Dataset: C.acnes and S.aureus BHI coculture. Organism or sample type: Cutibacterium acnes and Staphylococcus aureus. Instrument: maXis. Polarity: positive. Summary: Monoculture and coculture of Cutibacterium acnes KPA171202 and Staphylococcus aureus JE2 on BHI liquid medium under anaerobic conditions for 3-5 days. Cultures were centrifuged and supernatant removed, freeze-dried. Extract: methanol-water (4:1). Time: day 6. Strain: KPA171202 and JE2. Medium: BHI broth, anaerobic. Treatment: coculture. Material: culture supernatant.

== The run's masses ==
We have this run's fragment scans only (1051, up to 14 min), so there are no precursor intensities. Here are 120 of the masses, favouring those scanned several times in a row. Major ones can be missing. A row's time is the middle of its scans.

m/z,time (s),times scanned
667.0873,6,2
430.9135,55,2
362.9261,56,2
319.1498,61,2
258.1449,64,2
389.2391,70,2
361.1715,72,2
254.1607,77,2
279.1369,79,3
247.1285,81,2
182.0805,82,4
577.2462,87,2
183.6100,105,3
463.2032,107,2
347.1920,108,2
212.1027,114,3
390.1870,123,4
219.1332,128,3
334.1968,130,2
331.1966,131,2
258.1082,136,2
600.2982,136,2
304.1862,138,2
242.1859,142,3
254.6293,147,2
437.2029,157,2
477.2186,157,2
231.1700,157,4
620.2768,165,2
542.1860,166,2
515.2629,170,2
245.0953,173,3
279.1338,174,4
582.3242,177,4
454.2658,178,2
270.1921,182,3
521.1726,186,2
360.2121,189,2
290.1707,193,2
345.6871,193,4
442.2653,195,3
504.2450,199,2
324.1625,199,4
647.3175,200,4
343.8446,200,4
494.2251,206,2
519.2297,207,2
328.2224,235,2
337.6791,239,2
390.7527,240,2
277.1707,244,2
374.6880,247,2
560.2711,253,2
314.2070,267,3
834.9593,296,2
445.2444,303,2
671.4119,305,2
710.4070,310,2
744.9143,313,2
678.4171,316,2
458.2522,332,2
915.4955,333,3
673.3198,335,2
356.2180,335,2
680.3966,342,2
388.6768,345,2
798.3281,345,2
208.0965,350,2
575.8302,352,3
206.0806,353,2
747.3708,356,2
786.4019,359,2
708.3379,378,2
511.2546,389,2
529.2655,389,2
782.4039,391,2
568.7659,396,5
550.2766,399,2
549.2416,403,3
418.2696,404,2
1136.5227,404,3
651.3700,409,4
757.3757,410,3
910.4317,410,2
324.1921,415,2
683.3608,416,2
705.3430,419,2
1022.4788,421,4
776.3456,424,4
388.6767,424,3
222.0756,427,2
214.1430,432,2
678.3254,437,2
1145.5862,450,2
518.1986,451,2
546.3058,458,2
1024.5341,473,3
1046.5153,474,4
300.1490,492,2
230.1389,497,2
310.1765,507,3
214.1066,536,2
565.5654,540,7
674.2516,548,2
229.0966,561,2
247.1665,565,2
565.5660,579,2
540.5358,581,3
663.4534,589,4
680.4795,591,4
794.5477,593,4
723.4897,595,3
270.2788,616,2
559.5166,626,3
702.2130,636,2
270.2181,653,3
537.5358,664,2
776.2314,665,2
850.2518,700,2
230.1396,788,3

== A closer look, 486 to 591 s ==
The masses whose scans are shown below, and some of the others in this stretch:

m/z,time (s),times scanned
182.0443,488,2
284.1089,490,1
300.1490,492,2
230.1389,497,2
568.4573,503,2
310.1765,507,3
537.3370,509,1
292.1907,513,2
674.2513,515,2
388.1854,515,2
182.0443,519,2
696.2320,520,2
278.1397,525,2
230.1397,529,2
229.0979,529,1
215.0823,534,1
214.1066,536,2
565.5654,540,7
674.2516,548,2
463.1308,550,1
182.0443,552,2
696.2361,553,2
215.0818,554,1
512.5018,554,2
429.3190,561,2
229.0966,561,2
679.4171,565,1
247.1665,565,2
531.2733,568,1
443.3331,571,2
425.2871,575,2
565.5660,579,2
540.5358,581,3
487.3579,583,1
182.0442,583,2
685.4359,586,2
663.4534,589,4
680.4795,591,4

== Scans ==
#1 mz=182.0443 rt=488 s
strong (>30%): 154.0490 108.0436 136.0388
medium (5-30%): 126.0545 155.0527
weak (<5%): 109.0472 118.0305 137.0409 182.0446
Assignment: C8H8NO4+; most likely C8H7NO4 as [M+H]+. No structure assigned. (p = 0.94).
Peaks: 182.0446 C8H8NO4+ precursor; 154.0490 C7H8NO3+ loss of CO; 136.0388 C7H6NO2+ loss of CH2O2; 126.0545 C6H8NO2+ loss of C2O2; 108.0436 C6H6NO+ loss of C2H2O3

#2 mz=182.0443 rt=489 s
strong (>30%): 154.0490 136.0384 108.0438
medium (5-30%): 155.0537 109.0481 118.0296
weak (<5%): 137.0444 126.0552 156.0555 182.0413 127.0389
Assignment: C8H8NO4+; most likely C8H7NO4 as [M+H]+. No structure assigned. (p = 0.94).
Peaks: 154.0490 C7H8NO3+ loss of CO; 136.0384 C7H6NO2+ loss of CH2O2; 108.0438 C6H6NO+ loss of C2H2O3

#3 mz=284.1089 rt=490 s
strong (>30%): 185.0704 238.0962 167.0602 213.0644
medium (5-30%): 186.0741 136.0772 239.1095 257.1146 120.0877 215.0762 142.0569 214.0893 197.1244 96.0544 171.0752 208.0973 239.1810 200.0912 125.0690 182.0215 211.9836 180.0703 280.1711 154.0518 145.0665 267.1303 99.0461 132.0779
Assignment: No formula scored well. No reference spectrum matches.

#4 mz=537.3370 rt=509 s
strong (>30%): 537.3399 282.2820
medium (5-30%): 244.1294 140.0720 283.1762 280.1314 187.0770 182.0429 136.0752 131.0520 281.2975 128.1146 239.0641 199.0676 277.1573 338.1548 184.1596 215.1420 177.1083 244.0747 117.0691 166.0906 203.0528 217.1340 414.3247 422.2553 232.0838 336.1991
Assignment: Fragments with one fitting formula: 136.0752 C8H10NO+, 117.0691 C9H9+. Possible markers: 136.0752 (tyrosine immonium). No formula scored well. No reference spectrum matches.

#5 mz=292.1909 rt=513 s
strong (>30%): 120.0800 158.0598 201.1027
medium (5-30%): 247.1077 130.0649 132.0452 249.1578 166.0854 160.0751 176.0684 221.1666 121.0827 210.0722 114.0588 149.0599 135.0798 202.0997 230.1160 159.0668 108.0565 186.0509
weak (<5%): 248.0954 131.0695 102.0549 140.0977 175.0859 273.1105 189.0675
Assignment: C17H26NO3+; most likely C17H25NO3 as [M+H]+. No structure assigned. (p = 0.92). Class: Carboxylic acids and derivatives.
Candidates for C17H25NO3 [M+H]+, with the chance of each: Phe-C8:0, CCCCCCCC(=O)NC(Cc1ccccc1)C(=O)O 20%; none of these 80%
Peaks: 230.1160 C14H16NO2+; 166.0854 C9H12NO2+; 160.0751 C10H10NO+; 158.0598 C10H8NO+; 149.0599 C9H9O2+; 135.0798 C9H11O+; 130.0649 C9H8N+; 120.0800 C8H10N+; 102.0549 C4H8NO2+

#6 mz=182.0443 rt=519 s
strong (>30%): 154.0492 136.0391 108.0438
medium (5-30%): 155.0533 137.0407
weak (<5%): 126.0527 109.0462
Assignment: C8H8NO4+; most likely C8H7NO4 as [M+H]+. No structure assigned. (p = 0.94).
Peaks: 154.0492 C7H8NO3+ loss of CO; 136.0391 C7H6NO2+ loss of CH2O2; 108.0438 C6H6NO+ loss of C2H2O3

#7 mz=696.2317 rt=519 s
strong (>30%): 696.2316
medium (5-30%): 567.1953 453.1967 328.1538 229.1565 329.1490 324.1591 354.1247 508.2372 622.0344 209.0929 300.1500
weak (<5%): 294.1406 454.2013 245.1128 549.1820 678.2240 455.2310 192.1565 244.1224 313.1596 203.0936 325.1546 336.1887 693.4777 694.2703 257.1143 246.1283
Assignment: Ion C28H33F3N9O9+; neutral C28H32F3N9O9, RDBE 16; structure open.
Peaks: 696.2316 C28H33F3N9O9+ precursor; 678.2240 C28H31F3N9O8+ loss of H2O

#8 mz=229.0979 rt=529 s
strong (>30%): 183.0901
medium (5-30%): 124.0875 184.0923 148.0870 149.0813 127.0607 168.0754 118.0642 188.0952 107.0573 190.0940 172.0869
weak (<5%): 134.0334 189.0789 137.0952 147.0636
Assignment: Fragments with one fitting formula: 118.0642 C8H8N+. No formula scored well. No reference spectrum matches.

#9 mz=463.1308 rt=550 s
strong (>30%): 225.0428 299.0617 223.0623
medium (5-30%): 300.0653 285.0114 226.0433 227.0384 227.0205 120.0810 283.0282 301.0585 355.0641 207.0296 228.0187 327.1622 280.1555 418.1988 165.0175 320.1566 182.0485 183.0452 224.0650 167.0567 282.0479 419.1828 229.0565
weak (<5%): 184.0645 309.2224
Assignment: Reads as siloxane background ion. (p = 0.92)

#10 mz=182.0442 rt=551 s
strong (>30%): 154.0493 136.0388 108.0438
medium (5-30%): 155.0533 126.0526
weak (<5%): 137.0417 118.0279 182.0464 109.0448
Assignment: C8H8NO4+; most likely C8H7NO4 as [M+H]+. No structure assigned. (p = 0.94).
Peaks: 154.0493 C7H8NO3+ loss of CO; 136.0388 C7H6NO2+ loss of CH2O2; 118.0279 C7H4NO+ loss of CH2O2 + H2O; 108.0438 C6H6NO+ loss of C2H2O3

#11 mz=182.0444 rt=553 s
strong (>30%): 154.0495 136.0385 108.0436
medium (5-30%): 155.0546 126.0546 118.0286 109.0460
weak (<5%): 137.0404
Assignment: C8H8NO4+; most likely C8H7NO4 as [M+H]+. No structure assigned. (p = 0.94).
Peaks: 154.0495 C7H8NO3+ loss of CO; 136.0385 C7H6NO2+ loss of CH2O2; 126.0546 C6H8NO2+ loss of C2O2; 118.0286 C7H4NO+ loss of CH2O2 + H2O; 108.0436 C6H6NO+ loss of C2H2O3

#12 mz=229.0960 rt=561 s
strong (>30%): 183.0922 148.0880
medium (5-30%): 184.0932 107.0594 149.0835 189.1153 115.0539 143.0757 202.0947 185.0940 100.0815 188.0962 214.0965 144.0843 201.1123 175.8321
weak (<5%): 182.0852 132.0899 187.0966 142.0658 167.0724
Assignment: Ion formula probably C13H13N2O2+. The call may need more than this one scan.

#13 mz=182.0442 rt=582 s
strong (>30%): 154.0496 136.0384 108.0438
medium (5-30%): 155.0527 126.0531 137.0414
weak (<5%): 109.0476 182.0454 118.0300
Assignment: C8H8NO4+; most likely C8H7NO4 as [M+H]+. No structure assigned. (p = 0.94).
Peaks: 182.0454 C8H8NO4+ precursor; 154.0496 C7H8NO3+ loss of CO; 136.0384 C7H6NO2+ loss of CH2O2; 108.0438 C6H6NO+ loss of C2H2O3

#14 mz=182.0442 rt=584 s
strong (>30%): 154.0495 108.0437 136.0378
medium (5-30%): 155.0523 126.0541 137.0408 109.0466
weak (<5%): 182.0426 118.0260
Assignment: C8H8NO4+; most likely C8H7NO4 as [M+H]+. No structure assigned. (p = 0.94).
Peaks: 182.0426 C8H8NO4+ precursor; 154.0495 C7H8NO3+ loss of CO; 136.0378 C7H6NO2+ loss of CH2O2; 126.0541 C6H8NO2+ loss of C2O2; 108.0437 C6H6NO+ loss of C2H2O3

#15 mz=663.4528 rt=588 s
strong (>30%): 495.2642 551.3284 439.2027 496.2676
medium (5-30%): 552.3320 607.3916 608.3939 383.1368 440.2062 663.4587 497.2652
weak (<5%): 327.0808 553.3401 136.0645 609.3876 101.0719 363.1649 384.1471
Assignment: Neutral formula C42H63O4P ([M+H]+); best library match Tris(2,4-di-tert-butylphenyl)phosphate, SMILES c1(OP(=O)(Oc2ccc(C(C)(C)C)cc2C(C)(C)C)Oc2ccc(C(C)(C)C)cc2C(C)(C)C)ccc(C(C)(C)C)cc1C(C)(C)C. Belongs to Organic acids and derivatives / Organic phosphoric acids and derivatives.
Peaks: 553.3401 C34H50O4P+; 551.3284 C34H48O4P+; 495.2642 C30H40O4P+; 439.2027 C26H32O4P+

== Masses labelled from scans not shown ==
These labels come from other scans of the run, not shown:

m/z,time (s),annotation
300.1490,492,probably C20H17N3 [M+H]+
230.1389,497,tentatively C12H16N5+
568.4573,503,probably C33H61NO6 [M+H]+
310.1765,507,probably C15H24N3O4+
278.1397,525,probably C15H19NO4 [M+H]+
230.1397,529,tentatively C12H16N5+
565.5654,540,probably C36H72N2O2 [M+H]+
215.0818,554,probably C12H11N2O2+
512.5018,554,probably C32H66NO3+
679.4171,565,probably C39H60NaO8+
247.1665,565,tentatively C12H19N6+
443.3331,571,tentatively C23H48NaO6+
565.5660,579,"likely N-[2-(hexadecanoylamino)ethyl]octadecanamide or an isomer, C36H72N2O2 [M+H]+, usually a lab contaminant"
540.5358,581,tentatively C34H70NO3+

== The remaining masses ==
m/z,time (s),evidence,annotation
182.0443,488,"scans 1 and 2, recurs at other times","probably C8H7NO4 [M+H]+ (perhaps background, or a peak's tail)"
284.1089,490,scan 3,unlabelled
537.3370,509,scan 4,unlabelled
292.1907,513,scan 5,probably C17H25NO3 [M+H]+
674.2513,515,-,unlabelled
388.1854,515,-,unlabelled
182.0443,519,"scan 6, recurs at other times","probably C8H7NO4 [M+H]+ (perhaps background, or a peak's tail)"
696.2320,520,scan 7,C28H33F3N9O9+
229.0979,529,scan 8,unlabelled
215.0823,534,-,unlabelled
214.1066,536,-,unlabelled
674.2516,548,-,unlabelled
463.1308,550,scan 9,probably a siloxane background ion
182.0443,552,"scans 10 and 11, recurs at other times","probably C8H7NO4 [M+H]+ (perhaps background, or a peak's tail)"
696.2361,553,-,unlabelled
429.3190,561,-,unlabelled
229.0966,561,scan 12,tentatively C13H13N2O2+
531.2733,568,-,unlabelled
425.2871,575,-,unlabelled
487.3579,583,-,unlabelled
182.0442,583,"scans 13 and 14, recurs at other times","probably C8H7NO4 [M+H]+ (perhaps background, or a peak's tail)"
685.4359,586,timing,"probably [M+Na]+ of the molecule that gives 663.4534 (putatively Tris(2,4-di-tert-butylphenyl)phosphate), usually a lab contaminant"
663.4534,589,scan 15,"putatively Tris(2,4-di-tert-butylphenyl)phosphate, C42H63O4P [M+H]+, usually a lab contaminant"
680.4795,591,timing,"probably [M+NH4]+ of the molecule that gives 663.4534 (putatively Tris(2,4-di-tert-butylphenyl)phosphate), usually a lab contaminant"

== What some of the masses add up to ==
- At 589 s, 3 masses probably come from one molecule, putatively Tris(2,4-di-tert-butylphenyl)phosphate (C42H63O4P), usually a lab contaminant: 663.4534 [M+H]+, 685.4359 [M+Na]+ and 680.4795 [M+NH4]+.